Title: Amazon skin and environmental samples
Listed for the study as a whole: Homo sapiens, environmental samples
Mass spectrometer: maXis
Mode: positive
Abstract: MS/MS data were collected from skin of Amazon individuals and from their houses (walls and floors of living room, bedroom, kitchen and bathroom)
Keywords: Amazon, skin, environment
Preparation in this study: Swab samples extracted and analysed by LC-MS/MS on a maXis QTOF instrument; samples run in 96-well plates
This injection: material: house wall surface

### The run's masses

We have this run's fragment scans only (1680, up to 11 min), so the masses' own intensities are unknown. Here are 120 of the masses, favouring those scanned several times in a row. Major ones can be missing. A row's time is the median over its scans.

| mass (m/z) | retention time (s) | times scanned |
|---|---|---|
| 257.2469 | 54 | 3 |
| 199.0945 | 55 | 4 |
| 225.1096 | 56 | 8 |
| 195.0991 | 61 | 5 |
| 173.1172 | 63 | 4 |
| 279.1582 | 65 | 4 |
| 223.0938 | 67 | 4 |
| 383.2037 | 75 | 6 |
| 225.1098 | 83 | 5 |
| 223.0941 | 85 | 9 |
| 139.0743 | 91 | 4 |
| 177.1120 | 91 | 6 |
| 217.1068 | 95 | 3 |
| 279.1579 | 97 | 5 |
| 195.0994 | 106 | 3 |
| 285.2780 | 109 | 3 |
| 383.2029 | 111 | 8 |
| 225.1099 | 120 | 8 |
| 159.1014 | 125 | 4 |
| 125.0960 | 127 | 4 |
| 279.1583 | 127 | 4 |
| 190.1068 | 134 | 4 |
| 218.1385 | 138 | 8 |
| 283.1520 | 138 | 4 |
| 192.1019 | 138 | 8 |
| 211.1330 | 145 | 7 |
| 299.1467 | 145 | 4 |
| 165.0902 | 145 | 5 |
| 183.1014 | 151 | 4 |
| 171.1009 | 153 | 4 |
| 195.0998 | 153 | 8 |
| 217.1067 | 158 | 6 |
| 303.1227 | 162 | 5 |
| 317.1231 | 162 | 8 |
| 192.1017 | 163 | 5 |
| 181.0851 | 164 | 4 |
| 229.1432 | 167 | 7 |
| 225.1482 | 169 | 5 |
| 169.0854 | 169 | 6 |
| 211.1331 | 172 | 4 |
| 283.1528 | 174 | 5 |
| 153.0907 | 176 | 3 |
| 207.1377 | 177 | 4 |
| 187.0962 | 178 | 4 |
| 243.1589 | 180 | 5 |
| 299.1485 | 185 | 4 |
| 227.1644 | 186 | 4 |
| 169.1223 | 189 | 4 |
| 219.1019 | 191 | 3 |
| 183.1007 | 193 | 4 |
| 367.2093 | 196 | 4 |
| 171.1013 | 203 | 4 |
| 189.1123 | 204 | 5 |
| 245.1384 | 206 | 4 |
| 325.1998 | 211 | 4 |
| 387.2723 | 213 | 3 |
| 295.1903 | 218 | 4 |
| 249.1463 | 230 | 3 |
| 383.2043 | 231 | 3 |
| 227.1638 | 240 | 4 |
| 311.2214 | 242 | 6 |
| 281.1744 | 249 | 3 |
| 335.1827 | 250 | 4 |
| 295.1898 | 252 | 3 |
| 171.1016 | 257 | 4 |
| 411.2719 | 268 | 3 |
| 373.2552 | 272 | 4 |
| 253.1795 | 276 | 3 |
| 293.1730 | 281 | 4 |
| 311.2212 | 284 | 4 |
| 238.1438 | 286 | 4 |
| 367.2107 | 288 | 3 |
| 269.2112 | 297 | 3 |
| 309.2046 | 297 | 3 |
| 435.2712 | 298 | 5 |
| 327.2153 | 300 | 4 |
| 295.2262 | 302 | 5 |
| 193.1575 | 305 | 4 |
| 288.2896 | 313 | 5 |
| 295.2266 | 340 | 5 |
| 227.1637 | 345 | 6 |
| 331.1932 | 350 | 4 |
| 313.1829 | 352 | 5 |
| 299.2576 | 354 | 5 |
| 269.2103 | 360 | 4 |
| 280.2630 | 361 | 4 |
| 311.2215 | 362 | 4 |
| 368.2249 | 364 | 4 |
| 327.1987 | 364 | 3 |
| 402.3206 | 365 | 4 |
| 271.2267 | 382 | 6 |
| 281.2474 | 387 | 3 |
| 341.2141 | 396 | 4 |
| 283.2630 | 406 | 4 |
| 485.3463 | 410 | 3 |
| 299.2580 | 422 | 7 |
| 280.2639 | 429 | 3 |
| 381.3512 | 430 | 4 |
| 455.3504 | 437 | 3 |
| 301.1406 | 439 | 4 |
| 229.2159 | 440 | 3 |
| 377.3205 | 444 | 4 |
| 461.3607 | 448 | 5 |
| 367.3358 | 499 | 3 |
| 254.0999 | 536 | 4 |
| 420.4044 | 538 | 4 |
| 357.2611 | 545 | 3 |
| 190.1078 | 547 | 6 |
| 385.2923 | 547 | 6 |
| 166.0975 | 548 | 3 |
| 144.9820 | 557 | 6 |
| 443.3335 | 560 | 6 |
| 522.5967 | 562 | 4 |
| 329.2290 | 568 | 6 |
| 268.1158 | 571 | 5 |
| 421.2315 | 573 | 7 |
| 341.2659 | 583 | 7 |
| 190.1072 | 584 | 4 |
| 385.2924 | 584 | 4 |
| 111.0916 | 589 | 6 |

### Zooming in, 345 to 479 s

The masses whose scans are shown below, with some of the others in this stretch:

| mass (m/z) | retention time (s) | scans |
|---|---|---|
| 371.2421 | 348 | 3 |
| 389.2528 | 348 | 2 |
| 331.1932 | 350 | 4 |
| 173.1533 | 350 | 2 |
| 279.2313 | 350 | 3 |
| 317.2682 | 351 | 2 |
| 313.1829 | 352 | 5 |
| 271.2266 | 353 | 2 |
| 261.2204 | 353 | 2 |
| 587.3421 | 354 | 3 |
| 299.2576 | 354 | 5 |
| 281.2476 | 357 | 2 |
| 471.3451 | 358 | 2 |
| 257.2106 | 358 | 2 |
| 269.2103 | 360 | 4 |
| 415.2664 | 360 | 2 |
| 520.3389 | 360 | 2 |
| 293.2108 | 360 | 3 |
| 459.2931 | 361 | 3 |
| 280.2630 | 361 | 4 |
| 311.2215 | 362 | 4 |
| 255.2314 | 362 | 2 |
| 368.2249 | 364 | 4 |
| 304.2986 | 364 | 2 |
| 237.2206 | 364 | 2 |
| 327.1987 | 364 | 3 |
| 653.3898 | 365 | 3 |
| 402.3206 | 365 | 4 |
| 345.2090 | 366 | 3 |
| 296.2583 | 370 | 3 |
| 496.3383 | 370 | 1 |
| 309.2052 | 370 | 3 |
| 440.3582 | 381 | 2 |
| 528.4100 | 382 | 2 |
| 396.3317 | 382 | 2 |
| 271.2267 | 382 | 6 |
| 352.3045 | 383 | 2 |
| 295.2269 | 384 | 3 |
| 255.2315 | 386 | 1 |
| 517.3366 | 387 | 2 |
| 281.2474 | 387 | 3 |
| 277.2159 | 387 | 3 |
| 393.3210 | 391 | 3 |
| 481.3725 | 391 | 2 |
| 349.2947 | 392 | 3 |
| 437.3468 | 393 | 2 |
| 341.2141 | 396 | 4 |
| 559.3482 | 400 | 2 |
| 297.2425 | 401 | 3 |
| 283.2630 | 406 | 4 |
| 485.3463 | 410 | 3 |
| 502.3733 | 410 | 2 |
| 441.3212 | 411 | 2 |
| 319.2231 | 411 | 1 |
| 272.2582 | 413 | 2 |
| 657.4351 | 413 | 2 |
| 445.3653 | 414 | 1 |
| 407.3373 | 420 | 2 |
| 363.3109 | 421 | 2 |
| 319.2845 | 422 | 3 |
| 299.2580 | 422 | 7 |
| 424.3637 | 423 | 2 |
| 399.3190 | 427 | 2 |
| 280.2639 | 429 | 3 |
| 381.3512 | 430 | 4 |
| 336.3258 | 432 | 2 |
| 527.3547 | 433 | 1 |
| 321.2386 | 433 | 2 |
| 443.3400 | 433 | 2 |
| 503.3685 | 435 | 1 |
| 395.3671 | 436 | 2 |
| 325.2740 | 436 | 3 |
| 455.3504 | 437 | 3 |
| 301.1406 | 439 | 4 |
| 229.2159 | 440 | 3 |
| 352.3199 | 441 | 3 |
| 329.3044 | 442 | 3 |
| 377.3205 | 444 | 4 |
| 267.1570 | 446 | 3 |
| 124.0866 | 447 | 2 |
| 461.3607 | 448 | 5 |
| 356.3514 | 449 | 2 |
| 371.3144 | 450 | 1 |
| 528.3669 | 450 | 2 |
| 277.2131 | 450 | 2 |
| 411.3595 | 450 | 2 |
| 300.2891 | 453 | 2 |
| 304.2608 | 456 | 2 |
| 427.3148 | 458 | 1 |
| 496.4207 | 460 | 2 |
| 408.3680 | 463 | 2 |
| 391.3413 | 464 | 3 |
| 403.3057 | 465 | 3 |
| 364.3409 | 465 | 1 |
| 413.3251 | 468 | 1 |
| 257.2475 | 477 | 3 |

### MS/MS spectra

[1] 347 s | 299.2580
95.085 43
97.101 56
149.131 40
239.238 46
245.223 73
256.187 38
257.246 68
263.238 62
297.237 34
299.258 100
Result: The ion is C18H35O3+.

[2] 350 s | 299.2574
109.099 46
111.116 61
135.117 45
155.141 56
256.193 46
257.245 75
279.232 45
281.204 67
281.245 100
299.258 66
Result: Best ion formula, uncertain: C18H35O3+. Some main peaks are unassigned, so the spectrum may be mixed.

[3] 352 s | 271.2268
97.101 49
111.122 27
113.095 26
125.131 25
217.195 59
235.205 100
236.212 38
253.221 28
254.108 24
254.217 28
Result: Best ion formula, uncertain: C16H31O3+.

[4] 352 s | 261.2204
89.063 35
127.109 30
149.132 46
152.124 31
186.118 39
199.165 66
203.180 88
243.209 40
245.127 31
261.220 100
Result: The ion is C18H29O+. A better scan would help confirm this. Some main peaks are unassigned, so the spectrum may be mixed.

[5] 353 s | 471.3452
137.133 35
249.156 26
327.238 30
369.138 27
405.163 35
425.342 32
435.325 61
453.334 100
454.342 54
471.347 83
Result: Best ion formula, uncertain: C30H47O4+. A better scan would help confirm this.

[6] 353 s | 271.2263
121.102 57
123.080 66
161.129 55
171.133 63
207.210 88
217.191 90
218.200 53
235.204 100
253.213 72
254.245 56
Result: Best ion formula, uncertain: C16H31O3+.

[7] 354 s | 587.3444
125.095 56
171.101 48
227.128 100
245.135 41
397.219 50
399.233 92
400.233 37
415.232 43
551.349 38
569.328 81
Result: Best ion formula, uncertain: C30H51O11+. A better scan would help confirm this.

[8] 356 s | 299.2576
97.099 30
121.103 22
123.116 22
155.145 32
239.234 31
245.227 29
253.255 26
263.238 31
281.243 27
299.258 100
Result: The ion is C18H35O3+.

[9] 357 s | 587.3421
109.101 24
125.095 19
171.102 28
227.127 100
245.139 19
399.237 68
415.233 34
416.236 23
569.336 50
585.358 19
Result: Best ion formula, uncertain: C30H51O11+.
Assigned peaks: m/z 109.101 C8H13+; m/z 125.095 C8H13O+; m/z 171.102 C9H15O3+; m/z 227.127 C12H19O4+; m/z 245.139 C12H21O5+; m/z 399.237 C21H35O7+ loss of C9H16O4; m/z 415.233 C21H35O8+ loss of C9H16O3

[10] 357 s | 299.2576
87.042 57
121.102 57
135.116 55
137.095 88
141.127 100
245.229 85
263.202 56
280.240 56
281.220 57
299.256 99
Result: Best ion formula, uncertain: C18H35O3+. Some main peaks are unassigned, so the spectrum may be mixed.

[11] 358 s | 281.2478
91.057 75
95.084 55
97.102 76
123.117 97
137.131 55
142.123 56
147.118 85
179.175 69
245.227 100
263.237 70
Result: The ion is C18H33O2+. May be an in-source fragment. Some main peaks are unassigned, so the spectrum may be mixed.

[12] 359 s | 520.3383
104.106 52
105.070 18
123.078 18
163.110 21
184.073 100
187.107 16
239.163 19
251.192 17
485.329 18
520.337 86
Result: [M+H]+ of LPC 18:2, C26H50NO7P (rule-based lipid annotation). Double-bond position and branching are not determined.
Assigned peaks: m/z 104.106 C5H14NO+; m/z 105.070 C8H9+; m/z 184.073 C5H15NO4P+; m/z 239.163 C14H23O3+; m/z 485.329 C26H48NO5P+•; m/z 520.337 precursor

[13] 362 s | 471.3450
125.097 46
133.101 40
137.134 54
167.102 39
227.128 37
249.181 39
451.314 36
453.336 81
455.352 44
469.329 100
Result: Best ion formula, uncertain: C30H47O4+. A better scan would help confirm this. Some main peaks are unassigned, so the spectrum may be mixed.

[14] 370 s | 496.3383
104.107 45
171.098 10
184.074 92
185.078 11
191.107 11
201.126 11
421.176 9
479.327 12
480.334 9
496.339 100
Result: [M+H]+ of LPC 16:0, C24H50NO7P (rule-based lipid annotation).
Assigned peaks: m/z 104.107 C5H14NO+; m/z 184.074 C5H15NO4P+; m/z 191.107 C12H15O2+; m/z 201.126 C14H17O+; m/z 496.339 precursor

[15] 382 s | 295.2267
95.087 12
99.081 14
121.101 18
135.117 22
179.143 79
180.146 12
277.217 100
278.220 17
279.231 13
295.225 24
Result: Level 3: C18H30O3 | [M+H]+ | FA 18:3;O or isomer. The places of the oxygens and of any double bond are not determined.
Assigned peaks: m/z 95.087 C7H11+; m/z 99.081 C6H11O+ loss of C12H20O2; m/z 121.101 C9H13+ loss of C9H18O3; m/z 135.117 C10H15+ loss of C8H16O3; m/z 179.143 C12H19O+ loss of C6H12O2; m/z 277.217 C18H29O2+ loss of H2O; m/z 295.225 precursor

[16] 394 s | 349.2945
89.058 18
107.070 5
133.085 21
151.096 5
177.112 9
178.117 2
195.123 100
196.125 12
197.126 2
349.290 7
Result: Ion C19H41O5+, likely [M+H]+ of C19H40O5; structure open. Likely class: Organooxygen compounds.
Structure candidates for C19H40O5 [M+H]+, most likely first: 0.07 2-[2-[2-(2-undecoxyethoxy)ethoxy]ethoxy]ethanol, CCCCCCCCCCCOCCOCCOCCOCCO; 0.06 2-[2-[2-(2-undecan-2-yloxyethoxy)ethoxy]ethoxy]ethanol, CCCCCCCCCC(C)OCCOCCOCCOCCO; 0.87 other
Assigned peaks: m/z 107.070 C4H11O3+; m/z 151.096 C6H15O4+ loss of C13H26O; m/z 195.123 C8H19O5+ loss of C11H22

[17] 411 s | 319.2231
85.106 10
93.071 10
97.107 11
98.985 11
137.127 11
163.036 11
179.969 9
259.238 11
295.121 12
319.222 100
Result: The ion is C18H32NaO3+. This ion alone may not settle the call.

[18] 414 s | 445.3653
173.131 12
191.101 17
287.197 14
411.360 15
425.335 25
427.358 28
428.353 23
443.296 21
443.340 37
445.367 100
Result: No formula scored well. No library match.

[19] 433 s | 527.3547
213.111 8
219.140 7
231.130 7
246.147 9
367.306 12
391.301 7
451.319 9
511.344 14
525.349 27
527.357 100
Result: No formula scored well. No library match.

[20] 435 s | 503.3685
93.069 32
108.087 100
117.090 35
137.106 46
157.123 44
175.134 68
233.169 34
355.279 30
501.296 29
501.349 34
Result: Low-mass fragments fit 157.123 C9H17O2+, 93.069 C7H9+. No formula scored well. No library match.

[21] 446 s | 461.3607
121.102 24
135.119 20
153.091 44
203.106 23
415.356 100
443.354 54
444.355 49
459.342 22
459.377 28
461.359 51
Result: Losses from the precursor: CH2O2 to 415.356. Low-mass fragments fit 121.102 C9H13+. No formula scored well. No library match.

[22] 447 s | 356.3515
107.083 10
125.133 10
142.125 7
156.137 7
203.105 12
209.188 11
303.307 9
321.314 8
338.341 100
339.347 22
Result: Ion C22H46NO2+, likely [M+H]+ of C22H45NO2; structure open.
Assigned peaks: m/z 125.133 C9H17+; m/z 156.137 C9H18NO+; m/z 321.314 C22H41O+ loss of H2O + NH3; m/z 338.341 C22H44NO+ loss of H2O

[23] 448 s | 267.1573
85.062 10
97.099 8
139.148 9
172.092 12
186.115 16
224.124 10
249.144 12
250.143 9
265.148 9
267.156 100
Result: Low-mass fragments fit 139.148 C10H19+. No formula scored well. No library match.

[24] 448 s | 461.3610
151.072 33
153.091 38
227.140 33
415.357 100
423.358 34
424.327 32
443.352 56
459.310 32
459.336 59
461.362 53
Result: Best ion formula, uncertain: C29H49O4+. A better scan would help confirm this. Some main peaks are unassigned, so the spectrum may be mixed.

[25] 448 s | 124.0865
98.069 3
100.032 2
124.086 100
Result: Best ion formula, uncertain: C6H10N3+. A better scan would help confirm this.

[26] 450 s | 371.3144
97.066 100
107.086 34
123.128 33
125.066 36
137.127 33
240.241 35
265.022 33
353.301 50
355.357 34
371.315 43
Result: Best ion formula, uncertain: C22H43O4+. A better scan would help confirm this. Some main peaks are unassigned, so the spectrum may be mixed.

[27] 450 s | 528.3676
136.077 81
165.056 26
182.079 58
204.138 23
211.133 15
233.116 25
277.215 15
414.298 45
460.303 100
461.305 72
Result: Best ion formula, uncertain: C32H50NO5+. A better scan would help confirm this.
Assigned peaks: m/z 165.056 C9H9O3+; m/z 204.138 C13H18NO+; m/z 211.133 C12H19O3+; m/z 233.116 C14H17O3+; m/z 277.215 C18H29O2+; m/z 414.298 C26H40NO3+ loss of C6H10O2; m/z 460.303 C27H42NO5+ loss of C5H8; m/z 461.305 C31H41O3+

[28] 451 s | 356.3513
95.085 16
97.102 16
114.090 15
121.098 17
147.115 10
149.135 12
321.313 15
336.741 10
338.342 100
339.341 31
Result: Best ion formula, uncertain: C22H46NO2+.
Assigned peaks: m/z 95.085 C7H11+; m/z 97.102 C7H13+; m/z 338.342 C22H44NO+ loss of H2O

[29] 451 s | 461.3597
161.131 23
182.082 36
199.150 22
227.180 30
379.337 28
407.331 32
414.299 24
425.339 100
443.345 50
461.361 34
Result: The ion is C29H49O4+. A better scan would help confirm this.

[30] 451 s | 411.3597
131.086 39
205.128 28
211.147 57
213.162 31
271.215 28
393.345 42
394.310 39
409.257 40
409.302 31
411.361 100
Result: Best ion formula, uncertain: C29H47O+. A better scan would help confirm this. Some main peaks are unassigned, so the spectrum may be mixed.

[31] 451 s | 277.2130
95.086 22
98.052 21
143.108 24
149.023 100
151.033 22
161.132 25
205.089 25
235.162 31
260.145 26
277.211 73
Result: Low-mass fragments fit 95.086 C7H11+. No formula scored well. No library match.

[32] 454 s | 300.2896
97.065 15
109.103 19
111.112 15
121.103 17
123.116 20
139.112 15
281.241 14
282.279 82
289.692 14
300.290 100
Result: The ion is C18H38NO2+.

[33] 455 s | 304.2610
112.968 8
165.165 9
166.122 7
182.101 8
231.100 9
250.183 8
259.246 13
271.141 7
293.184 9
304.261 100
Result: The ion is C18H35NNaO+. This ion alone may not settle the call.

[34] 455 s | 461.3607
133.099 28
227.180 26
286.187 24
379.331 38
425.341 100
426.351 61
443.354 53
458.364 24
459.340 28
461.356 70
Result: Losses from the precursor: 2 H2O to 425.341. No formula scored well. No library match.

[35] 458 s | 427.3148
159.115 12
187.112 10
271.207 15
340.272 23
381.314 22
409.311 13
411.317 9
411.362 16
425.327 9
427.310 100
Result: No formula scored well. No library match.

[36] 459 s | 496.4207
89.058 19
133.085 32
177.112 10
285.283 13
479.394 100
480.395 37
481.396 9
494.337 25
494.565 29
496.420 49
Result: Best ion formula, uncertain: C26H58NO7+. A better scan would help confirm this.

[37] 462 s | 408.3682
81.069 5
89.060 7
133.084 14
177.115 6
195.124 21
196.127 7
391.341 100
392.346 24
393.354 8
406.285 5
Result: Best ion formula, uncertain: C22H50NO5+.
Structure candidates for C22H46O5 [M+NH4]+, most likely first: 0.38 2-[2-[2-(2-tetradecoxyethoxy)ethoxy]ethoxy]ethanol, CCCCCCCCCCCCCCOCCOCCOCCOCCO; 0.62 other
Assigned peaks: m/z 195.124 C8H19O5+; m/z 391.341 C22H47O5+ loss of NH3

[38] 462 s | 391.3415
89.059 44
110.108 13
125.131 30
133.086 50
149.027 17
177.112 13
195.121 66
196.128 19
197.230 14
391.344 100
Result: Ion C22H47O5+, likely [M+H]+ of C22H46O5; structure open.

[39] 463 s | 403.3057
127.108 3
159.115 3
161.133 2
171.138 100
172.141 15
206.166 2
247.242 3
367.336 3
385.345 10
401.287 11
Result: Tentatively Triethylene glycol bis(2-ethylhexanoate), CCCCC(CC)C(=O)OCCOCCOCCOC(=O)C(CC)CCCC or a related isomer (C22H42O6, [M+H]+).
Structure candidates for C22H42O6 [M+H]+, most likely first: 0.48 Triethylene glycol bis(2-ethylhexanoate), CCCCC(CC)C(=O)OCCOCCOCCOC(=O)C(CC)CCCC; 0.05 CCCCC(CC)C(=O)OC(C)OCCOC(C)OC(=O)C(CC)CCCC; 0.03 CCCC(CCC)C(=O)OCCOCCOCCOC(=O)C(CCC)CCC (in silico); 0.44 other
Assigned peaks: m/z 171.138 C10H19O2+

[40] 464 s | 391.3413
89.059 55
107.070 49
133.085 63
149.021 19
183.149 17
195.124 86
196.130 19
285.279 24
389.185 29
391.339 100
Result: Best ion formula, uncertain: C22H47O5+. A better scan would help confirm this.

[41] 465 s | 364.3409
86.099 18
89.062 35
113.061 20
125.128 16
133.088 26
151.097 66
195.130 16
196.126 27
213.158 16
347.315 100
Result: Best ion formula, uncertain: C20H46NO4+. A better scan would help confirm this. Some main peaks are unassigned, so the spectrum may be mixed.

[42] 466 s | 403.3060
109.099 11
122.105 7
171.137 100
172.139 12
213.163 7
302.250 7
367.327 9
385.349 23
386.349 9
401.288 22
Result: Ion C22H43O6+, likely [M+H]+ of C22H42O6; structure open.

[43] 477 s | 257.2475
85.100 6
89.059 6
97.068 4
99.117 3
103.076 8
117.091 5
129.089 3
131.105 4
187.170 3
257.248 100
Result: The ion is C16H33O2+.

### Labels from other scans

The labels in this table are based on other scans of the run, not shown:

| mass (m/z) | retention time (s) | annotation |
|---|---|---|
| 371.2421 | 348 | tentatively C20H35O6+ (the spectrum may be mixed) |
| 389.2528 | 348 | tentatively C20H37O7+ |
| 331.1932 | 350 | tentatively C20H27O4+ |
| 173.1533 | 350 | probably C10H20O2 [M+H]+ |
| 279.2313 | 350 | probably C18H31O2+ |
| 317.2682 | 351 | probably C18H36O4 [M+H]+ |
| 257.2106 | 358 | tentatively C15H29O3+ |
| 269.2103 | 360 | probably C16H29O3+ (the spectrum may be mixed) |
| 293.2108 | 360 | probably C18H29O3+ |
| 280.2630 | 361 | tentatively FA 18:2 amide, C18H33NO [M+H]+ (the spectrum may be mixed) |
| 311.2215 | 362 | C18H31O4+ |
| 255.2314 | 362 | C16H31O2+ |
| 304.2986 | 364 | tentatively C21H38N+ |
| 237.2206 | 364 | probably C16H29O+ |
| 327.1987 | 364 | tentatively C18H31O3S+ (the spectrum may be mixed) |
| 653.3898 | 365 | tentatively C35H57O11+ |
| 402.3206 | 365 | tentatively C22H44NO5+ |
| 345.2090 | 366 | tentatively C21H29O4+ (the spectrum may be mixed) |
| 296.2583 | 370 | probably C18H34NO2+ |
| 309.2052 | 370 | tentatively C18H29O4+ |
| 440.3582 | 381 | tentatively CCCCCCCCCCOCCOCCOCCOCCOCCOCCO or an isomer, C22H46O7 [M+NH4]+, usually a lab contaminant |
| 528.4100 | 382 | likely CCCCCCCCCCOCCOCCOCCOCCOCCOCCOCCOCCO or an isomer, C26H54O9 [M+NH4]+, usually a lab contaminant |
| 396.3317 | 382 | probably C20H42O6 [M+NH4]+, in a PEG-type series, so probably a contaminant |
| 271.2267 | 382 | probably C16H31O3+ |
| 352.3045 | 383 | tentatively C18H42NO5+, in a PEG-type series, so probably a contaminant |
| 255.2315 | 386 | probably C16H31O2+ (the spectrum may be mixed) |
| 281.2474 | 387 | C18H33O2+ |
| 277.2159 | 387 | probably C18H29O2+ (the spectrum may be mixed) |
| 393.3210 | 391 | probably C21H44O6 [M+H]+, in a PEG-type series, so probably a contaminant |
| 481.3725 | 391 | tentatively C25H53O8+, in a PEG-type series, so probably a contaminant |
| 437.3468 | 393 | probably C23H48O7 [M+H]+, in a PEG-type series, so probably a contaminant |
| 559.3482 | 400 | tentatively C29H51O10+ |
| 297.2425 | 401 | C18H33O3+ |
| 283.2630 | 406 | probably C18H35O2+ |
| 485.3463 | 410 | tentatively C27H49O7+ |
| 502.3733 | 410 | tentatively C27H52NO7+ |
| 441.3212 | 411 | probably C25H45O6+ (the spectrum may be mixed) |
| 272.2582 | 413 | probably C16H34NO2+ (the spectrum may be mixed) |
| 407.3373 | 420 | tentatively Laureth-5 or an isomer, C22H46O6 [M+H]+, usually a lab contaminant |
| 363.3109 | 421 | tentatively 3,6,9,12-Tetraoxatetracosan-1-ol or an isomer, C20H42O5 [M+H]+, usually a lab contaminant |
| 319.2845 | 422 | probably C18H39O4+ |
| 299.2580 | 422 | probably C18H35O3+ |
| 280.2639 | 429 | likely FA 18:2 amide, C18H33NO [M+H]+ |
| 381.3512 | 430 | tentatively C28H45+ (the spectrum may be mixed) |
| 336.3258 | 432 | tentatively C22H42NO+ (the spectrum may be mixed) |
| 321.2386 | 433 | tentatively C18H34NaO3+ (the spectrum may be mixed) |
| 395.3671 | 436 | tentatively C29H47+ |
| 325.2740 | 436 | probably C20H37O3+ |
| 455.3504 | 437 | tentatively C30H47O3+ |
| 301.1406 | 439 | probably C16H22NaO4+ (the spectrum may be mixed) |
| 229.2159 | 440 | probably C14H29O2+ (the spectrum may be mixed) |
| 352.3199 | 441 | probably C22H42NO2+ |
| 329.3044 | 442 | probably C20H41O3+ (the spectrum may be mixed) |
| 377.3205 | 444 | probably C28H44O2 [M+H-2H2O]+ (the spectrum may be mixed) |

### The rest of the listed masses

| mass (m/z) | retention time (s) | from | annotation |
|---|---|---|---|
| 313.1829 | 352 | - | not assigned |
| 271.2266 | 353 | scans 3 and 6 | tentatively C16H31O3+ |
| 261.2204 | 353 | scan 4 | probably C18H29O+ (the spectrum may be mixed) |
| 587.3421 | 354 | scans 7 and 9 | tentatively C30H51O11+ |
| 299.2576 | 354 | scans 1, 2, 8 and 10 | probably C18H35O3+ |
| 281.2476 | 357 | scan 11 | probably C18H33O2+ (the spectrum may be mixed) |
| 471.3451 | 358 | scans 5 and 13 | tentatively C30H47O4+ |
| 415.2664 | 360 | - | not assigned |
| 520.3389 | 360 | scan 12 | LPC 18:2, C26H50NO7P [M+H]+ |
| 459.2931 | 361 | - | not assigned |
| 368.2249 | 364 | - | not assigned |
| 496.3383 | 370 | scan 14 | LPC 16:0, C24H50NO7P [M+H]+ |
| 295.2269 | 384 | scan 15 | tentatively FA 18:3;O or an isomer, C18H30O3 [M+H]+ |
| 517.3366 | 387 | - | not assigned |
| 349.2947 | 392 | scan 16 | probably C19H40O5 [M+H]+, in a PEG-type series, so probably a contaminant |
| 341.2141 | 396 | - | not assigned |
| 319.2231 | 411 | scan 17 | probably C18H32NaO3+ |
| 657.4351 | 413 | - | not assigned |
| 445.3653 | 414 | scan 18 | not assigned |
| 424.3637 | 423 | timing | probably [M+NH4]+ of the molecule that gives 407.3373 (tentatively Laureth-5 or an isomer), usually a lab contaminant |
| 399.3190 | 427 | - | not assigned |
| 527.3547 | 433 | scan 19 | not assigned |
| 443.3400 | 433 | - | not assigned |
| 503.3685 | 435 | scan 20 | not assigned |
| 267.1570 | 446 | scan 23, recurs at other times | not assigned (perhaps background, or a peak's tail) |
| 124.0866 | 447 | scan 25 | tentatively C6H10N3+ |
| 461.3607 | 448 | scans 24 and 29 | tentatively C29H49O4+ (the spectrum may be mixed) |
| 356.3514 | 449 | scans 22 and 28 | probably C22H45NO2 [M+H]+ |
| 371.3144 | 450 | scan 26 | tentatively C22H43O4+ (the spectrum may be mixed) |
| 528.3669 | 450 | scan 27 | tentatively C32H50NO5+ |
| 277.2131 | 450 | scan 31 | not assigned |
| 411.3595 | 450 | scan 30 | tentatively C29H47O+ (the spectrum may be mixed) |
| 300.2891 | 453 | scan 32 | probably C18H38NO2+ |
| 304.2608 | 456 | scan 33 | probably C18H35NNaO+ |
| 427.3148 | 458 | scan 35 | not assigned |
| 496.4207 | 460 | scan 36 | tentatively C26H58NO7+ |
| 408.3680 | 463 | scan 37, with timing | probably [M+NH4]+ of the molecule that gives 391.3413 (C22H46O5) |
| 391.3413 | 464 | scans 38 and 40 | probably C22H46O5 [M+H]+ |
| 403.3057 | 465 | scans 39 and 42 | tentatively Triethylene glycol bis(2-ethylhexanoate) or an isomer, C22H42O6 [M+H]+, usually a lab contaminant |
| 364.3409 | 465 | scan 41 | tentatively C20H46NO4+ (the spectrum may be mixed) |
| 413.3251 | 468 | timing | probably [M+Na]+ of the molecule that gives 391.3413 (C22H46O5) |
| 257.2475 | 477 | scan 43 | probably C16H33O2+ |

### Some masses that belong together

- At 420 s, 2 masses probably come from one molecule, tentatively Laureth-5 or an isomer (C22H46O6), usually a lab contaminant: 407.3373 [M+H]+ and 424.3637 [M+NH4]+.
- At 464 s, 3 masses probably come from one molecule, C22H46O5: 391.3413 [M+H]+, 413.3251 [M+Na]+ and 408.3680 [M+NH4]+.